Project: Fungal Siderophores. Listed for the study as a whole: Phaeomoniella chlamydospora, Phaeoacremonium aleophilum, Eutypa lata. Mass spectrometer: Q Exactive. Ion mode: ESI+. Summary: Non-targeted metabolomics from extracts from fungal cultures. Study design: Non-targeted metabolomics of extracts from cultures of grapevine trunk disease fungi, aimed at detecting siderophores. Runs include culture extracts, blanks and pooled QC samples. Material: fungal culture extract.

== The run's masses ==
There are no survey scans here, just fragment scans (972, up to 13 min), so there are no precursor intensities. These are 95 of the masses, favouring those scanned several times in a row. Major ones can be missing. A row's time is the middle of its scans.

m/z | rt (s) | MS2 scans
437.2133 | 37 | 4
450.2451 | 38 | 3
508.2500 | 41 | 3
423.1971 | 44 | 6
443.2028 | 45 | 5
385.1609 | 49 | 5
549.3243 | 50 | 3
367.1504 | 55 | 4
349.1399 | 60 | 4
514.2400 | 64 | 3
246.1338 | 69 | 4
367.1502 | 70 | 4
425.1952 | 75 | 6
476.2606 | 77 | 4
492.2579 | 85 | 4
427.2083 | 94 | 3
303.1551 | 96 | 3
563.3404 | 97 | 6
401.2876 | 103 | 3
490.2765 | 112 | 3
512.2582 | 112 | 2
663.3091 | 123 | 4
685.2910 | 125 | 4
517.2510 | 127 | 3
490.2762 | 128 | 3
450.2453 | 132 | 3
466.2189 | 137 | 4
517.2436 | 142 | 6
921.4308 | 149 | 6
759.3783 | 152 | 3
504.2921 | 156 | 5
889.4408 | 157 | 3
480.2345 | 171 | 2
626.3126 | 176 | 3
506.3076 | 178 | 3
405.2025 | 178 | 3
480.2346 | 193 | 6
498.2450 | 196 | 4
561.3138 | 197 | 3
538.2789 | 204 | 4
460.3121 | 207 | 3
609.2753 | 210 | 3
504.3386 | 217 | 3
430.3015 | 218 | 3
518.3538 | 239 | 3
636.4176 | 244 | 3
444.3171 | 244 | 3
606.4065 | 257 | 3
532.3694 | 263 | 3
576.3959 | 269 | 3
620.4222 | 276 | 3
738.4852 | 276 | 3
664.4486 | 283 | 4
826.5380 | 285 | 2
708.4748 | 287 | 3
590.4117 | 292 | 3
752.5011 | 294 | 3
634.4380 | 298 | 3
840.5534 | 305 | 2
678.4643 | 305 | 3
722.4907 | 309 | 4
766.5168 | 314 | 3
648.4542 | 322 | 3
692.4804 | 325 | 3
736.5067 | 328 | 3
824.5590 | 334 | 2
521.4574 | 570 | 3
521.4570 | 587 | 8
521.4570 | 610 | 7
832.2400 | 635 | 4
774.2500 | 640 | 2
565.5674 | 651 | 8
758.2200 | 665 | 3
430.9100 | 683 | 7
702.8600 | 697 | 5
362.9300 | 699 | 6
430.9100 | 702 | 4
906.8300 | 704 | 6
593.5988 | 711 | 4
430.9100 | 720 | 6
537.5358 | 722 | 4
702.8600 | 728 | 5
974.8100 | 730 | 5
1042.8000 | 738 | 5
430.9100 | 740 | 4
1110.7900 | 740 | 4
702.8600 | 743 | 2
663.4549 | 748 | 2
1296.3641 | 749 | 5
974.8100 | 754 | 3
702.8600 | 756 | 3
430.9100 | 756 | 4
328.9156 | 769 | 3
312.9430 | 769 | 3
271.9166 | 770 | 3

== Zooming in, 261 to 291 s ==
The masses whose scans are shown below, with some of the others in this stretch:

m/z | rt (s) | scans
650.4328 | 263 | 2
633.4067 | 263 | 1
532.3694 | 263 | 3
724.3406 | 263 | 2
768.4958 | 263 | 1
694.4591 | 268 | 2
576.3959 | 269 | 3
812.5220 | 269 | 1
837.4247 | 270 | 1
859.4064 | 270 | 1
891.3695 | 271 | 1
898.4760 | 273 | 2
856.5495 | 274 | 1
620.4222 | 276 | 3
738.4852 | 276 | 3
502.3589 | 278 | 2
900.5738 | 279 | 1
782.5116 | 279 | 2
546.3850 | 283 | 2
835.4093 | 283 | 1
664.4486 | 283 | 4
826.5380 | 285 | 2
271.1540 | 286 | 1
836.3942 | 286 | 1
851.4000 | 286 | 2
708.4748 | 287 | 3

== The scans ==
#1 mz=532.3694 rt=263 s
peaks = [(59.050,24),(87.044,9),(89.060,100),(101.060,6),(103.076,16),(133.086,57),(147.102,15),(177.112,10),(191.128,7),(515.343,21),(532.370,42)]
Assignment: Likely formula C24H50O11 ([M+NH4]+, ion C24H54NO11+).
Peak formulas, by exact mass: 532.370 C24H54NO11+ precursor | 515.343 C24H51O11+ (NH3 lost) | 191.128 C9H19O4+ | 177.112 C8H17O4+ | 147.102 C7H15O3+ | 133.086 C6H13O3+ | 103.076 C5H11O2+ | 101.060 C5H9O2+ | 89.060 C4H9O2+ | 87.044 C4H7O2+ | 59.050 C3H7O+
Structure candidates for C24H50O11 [M+NH4]+, most likely first: COCCOCCOCCOCCOCCOCCOCCOCCOCCOCCOC(C)C 17% | other 83%

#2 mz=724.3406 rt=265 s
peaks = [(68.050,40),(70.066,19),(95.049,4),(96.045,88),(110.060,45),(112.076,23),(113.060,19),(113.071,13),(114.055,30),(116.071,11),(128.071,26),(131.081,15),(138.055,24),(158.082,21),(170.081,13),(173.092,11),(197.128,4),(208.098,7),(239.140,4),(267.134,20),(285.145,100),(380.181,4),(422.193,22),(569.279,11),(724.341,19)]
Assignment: Low-mass fragments fit 116.071 C5H10NO2+, 113.071 C5H9N2O+, 70.066 C4H8N+, 68.050 C4H6N+.

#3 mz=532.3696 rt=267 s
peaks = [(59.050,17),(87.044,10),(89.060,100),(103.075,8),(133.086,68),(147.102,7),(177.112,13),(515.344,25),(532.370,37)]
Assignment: Likely formula C24H50O11 ([M+NH4]+, ion C24H54NO11+). Class: Organooxygen compounds.
Peak formulas, by exact mass: 532.370 C24H54NO11+ precursor | 515.344 C24H51O11+ (NH3 lost) | 177.112 C8H17O4+ | 147.102 C7H15O3+ | 133.086 C6H13O3+ | 103.075 C5H11O2+ | 89.060 C4H9O2+ | 87.044 C4H7O2+ | 59.050 C3H7O+
Structure candidates for C24H50O11 [M+NH4]+, most likely first: CC(CO)OCC(C)OCC(C)OCC(C)OCCOCCOCCOCCOCCOCCO (in silico) 8% | CCCCOCCOCCOCCOCCOCCOCCOCCOCCOCCOCCO 8% | CCC(C)OCCOCCOCCOCCOCCOCCOCCOCCOCCOCCO 4% | other 80%

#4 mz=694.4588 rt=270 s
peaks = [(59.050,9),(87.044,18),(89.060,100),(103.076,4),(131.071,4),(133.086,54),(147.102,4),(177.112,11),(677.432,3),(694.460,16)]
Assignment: Likely formula C31H64O15 ([M+NH4]+, ion C31H68NO15+).
Peak formulas, by exact mass: 694.460 C31H68NO15+ precursor | 177.112 C8H17O4+ | 147.102 C7H15O3+ | 133.086 C6H13O3+ | 131.071 C6H11O3+ | 103.076 C5H11O2+ | 89.060 C4H9O2+ | 87.044 C4H7O2+ | 59.050 C3H7O+

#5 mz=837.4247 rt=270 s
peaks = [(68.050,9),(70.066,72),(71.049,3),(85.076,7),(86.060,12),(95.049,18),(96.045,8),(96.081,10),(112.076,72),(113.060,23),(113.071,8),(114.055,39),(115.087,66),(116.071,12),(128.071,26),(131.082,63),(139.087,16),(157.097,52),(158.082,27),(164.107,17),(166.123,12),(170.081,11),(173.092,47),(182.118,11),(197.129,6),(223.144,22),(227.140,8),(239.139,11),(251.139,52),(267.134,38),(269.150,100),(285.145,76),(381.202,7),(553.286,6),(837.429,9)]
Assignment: Low-mass fragments fit 116.071 C5H10NO2+, 115.087 C5H11N2O+, 114.055 C5H8NO2+, 113.071 C5H9N2O+, 96.081 C6H10N+, 86.060 C4H8NO+, 85.076 C4H9N2+, 70.066 C4H8N+, 68.050 C4H6N+.

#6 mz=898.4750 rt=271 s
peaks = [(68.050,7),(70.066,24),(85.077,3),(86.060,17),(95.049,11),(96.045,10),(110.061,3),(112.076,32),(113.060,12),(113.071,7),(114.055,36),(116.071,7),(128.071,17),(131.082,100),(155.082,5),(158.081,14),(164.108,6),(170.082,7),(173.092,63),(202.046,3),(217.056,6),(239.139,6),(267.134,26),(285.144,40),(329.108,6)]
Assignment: Low-mass fragments fit 116.071 C5H10NO2+, 114.055 C5H8NO2+, 86.060 C4H8NO+, 70.066 C4H8N+, 68.050 C4H6N+.

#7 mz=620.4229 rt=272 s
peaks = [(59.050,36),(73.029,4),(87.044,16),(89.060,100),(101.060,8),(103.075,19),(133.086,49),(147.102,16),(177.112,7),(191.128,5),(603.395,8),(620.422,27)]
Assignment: Likely formula C28H58O13 ([M+NH4]+, ion C28H62NO13+). Class: Organooxygen compounds.
Peak formulas, by exact mass: 620.422 C28H62NO13+ precursor | 603.395 C28H59O13+ (NH3 lost) | 191.128 C9H19O4+ | 177.112 C8H17O4+ | 147.102 C7H15O3+ | 133.086 C6H13O3+ | 103.075 C5H11O2+ | 101.060 C5H9O2+ | 89.060 C4H9O2+ | 87.044 C4H7O2+ | 59.050 C3H7O+

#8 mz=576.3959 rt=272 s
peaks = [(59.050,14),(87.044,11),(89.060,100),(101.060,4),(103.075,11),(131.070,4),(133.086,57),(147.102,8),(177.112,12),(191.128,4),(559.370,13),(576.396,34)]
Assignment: Likely formula C26H54O12 ([M+NH4]+, ion C26H58NO12+).
Peak formulas, by exact mass: 576.396 C26H58NO12+ precursor | 559.370 C26H55O12+ (NH3 lost) | 191.128 C9H19O4+ | 177.112 C8H17O4+ | 147.102 C7H15O3+ | 133.086 C6H13O3+ | 103.075 C5H11O2+ | 101.060 C5H9O2+ | 89.060 C4H9O2+ | 87.044 C4H7O2+ | 59.050 C3H7O+
Structure candidates for C26H54O12 [M+NH4]+, most likely first: COCCOCCOCCOCCOCCOCCOCCOCCOCCOCCOCCOC(C)C 21% | CCCOCCOCCOCCOCCOCCOCCOCCOCCOCCOCCOCCOC 9% | CCCOCCOCCOCCOCC(COCCOCCOCCOC)OCCOCCOCCOC 4% | other 66%

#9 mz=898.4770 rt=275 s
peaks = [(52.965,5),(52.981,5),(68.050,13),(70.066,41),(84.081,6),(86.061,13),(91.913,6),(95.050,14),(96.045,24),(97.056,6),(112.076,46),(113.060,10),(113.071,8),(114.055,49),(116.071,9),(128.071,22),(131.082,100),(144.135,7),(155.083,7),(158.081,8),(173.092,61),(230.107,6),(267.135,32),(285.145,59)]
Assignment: Low-mass fragments fit 116.071 C5H10NO2+, 114.055 C5H8NO2+, 113.071 C5H9N2O+, 86.061 C4H8NO+, 84.081 C5H10N+, 70.066 C4H8N+, 68.050 C4H6N+.

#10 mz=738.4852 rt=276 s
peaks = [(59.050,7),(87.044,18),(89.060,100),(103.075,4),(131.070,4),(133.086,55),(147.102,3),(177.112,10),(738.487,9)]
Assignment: Likely formula C33H68O16 ([M+NH4]+, ion C33H72NO16+). Class: Organooxygen compounds.
Peak formulas, by exact mass: 738.487 C33H72NO16+ precursor | 177.112 C8H17O4+ | 133.086 C6H13O3+ | 103.075 C5H11O2+ | 89.060 C4H9O2+ | 87.044 C4H7O2+ | 59.050 C3H7O+
Structure candidates for C33H68O16 [M+NH4]+, most likely first: CCCOCCOCCOCCOCCOCCOCCOCCOCCOCCOCCOCCOCCOCCOCCOCCO 20% | other 80%

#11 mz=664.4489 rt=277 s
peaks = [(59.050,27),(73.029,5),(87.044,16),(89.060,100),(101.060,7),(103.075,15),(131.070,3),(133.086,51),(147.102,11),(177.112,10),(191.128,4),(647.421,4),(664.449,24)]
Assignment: Likely formula C30H62O14 ([M+NH4]+, ion C30H66NO14+).
Peak formulas, by exact mass: 664.449 C30H66NO14+ precursor | 647.421 C30H63O14+ (NH3 lost) | 191.128 C9H19O4+ | 177.112 C8H17O4+ | 147.102 C7H15O3+ | 133.086 C6H13O3+ | 103.075 C5H11O2+ | 101.060 C5H9O2+ | 89.060 C4H9O2+ | 87.044 C4H7O2+ | 73.029 C3H5O2+ | 59.050 C3H7O+

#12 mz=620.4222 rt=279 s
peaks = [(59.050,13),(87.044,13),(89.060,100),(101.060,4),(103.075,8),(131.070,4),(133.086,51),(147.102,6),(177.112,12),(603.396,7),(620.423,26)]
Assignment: Likely formula C28H58O13 ([M+NH4]+, ion C28H62NO13+). Class: Organooxygen compounds.
Peak formulas, by exact mass: 620.423 C28H62NO13+ precursor | 603.396 C28H59O13+ (NH3 lost) | 177.112 C8H17O4+ | 147.102 C7H15O3+ | 133.086 C6H13O3+ | 103.075 C5H11O2+ | 89.060 C4H9O2+ | 87.044 C4H7O2+ | 59.050 C3H7O+

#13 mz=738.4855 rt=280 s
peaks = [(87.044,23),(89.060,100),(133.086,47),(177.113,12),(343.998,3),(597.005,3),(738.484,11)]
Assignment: Likely formula C33H68O16 ([M+NH4]+, ion C33H72NO16+).
Peak formulas, by exact mass: 738.484 C33H72NO16+ precursor | 177.113 C8H17O4+ | 133.086 C6H13O3+ | 89.060 C4H9O2+ | 87.044 C4H7O2+
Structure candidates for C33H68O16 [M+NH4]+, most likely first: CCCOCCOCCOCCOCCOCCOCCOCCOCCOCCOCCOCCOCCOCCOCCOCCO 20% | other 80%

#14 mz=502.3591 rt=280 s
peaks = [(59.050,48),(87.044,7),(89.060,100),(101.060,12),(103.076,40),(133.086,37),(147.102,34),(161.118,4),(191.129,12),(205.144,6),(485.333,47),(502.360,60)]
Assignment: Likely formula C23H48O10 ([M+NH4]+, ion C23H52NO10+).
Peak formulas, by exact mass: 502.360 C23H52NO10+ precursor | 485.333 C23H49O10+ (NH3 lost) | 205.144 C10H21O4+ | 191.129 C9H19O4+ | 161.118 C8H17O3+ | 147.102 C7H15O3+ | 133.086 C6H13O3+ | 103.076 C5H11O2+ | 101.060 C5H9O2+ | 89.060 C4H9O2+ | 87.044 C4H7O2+ | 59.050 C3H7O+
Structure candidates for C23H48O10 [M+NH4]+, most likely first: CCCCOCCOCCOCCOCCOCCOCCOCCOCCOCCOC 20% | other 80%

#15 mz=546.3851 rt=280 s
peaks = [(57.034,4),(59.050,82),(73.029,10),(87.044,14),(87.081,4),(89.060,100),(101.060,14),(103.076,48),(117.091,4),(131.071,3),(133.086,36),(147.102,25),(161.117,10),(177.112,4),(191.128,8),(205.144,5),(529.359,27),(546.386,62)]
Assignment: Tentative composition C25H56NO11+.
Peak formulas, by exact mass: 546.386 C25H56NO11+ precursor | 529.359 C25H53O11+ (NH3 lost) | 205.144 C10H21O4+ | 191.128 C9H19O4+ | 161.117 C8H17O3+ | 147.102 C7H15O3+ | 133.086 C6H13O3+ | 103.076 C5H11O2+ | 101.060 C5H9O2+ | 89.060 C4H9O2+ | 87.081 C5H11O+ | 87.044 C4H7O2+ | 73.029 C3H5O2+ | 59.050 C3H7O+
Structure candidates for C25H52O11 [M+NH4]+, most likely first: CCCCOCCOCCOCCOCCOCCOCCOCCOCCOCCOCCOC 24% | other 76%

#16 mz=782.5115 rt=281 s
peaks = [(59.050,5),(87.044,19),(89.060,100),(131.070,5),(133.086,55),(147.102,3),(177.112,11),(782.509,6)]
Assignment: Tentative composition C35H76NO17+.
Peak formulas, by exact mass: 782.509 C35H76NO17+ precursor | 177.112 C8H17O4+ | 133.086 C6H13O3+ | 131.070 C6H11O3+ | 89.060 C4H9O2+ | 87.044 C4H7O2+ | 59.050 C3H7O+

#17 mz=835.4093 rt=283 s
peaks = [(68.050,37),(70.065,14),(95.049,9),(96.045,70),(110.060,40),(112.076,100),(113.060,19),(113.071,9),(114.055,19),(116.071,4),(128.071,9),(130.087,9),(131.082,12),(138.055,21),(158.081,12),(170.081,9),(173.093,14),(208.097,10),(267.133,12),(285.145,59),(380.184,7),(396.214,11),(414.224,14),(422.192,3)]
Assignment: Low-mass fragments fit 114.055 C5H8NO2+, 70.065 C4H8N+, 68.050 C4H6N+.

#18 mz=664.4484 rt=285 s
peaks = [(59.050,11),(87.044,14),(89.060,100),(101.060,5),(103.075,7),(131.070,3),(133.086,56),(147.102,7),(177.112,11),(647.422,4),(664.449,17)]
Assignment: Likely formula C30H62O14 ([M+NH4]+, ion C30H66NO14+).
Peak formulas, by exact mass: 664.449 C30H66NO14+ precursor | 647.422 C30H63O14+ (NH3 lost) | 177.112 C8H17O4+ | 147.102 C7H15O3+ | 133.086 C6H13O3+ | 103.075 C5H11O2+ | 101.060 C5H9O2+ | 89.060 C4H9O2+ | 87.044 C4H7O2+ | 59.050 C3H7O+

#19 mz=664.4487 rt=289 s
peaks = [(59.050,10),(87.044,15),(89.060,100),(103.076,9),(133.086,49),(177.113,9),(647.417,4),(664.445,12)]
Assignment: Likely formula C30H62O14 ([M+NH4]+, ion C30H66NO14+).
Peak formulas, by exact mass: 664.445 C30H66NO14+ precursor | 647.417 C30H63O14+ (NH3 lost) | 177.113 C8H17O4+ | 133.086 C6H13O3+ | 103.076 C5H11O2+ | 89.060 C4H9O2+ | 87.044 C4H7O2+ | 59.050 C3H7O+

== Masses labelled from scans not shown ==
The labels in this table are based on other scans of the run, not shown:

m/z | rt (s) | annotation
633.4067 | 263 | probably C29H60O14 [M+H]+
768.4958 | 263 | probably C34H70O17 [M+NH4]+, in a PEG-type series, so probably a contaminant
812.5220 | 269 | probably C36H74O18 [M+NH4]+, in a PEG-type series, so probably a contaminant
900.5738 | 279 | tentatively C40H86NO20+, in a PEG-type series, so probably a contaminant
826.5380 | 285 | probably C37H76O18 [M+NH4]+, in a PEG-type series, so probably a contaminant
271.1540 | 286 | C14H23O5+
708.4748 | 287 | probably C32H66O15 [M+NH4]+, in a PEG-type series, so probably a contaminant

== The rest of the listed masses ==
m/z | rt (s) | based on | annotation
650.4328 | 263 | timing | probably [M+NH4]+ of the molecule that gives 633.4067 (C29H60O14)
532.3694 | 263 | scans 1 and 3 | probably C24H50O11 [M+NH4]+, in a PEG-type series, so probably a contaminant
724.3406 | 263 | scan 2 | not assigned
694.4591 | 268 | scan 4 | probably C31H64O15 [M+NH4]+, in a PEG-type series, so probably a contaminant
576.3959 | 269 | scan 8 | probably C26H54O12 [M+NH4]+, in a PEG-type series, so probably a contaminant
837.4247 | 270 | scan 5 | not assigned
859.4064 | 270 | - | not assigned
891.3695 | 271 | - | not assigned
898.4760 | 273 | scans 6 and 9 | not assigned
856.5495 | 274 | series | probably an ethoxylated polymer, one of a series 44.026 Da apart in neutral mass
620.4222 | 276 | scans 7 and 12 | probably C28H58O13 [M+NH4]+, in a PEG-type series, so probably a contaminant
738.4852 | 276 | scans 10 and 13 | probably C33H68O16 [M+NH4]+, in a PEG-type series, so probably a contaminant
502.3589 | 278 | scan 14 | probably C23H48O10 [M+NH4]+, in a PEG-type series, so probably a contaminant
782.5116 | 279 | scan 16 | tentatively C35H76NO17+, in a PEG-type series, so probably a contaminant
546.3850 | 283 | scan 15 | tentatively C25H56NO11+, in a PEG-type series, so probably a contaminant
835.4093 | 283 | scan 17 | not assigned
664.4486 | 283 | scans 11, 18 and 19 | probably C30H62O14 [M+NH4]+, in a PEG-type series, so probably a contaminant
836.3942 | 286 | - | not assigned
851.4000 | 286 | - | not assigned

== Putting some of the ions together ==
- At 263 s, 2 masses probably come from one molecule, C29H60O14: 633.4067 [M+H]+ and 650.4328 [M+NH4]+.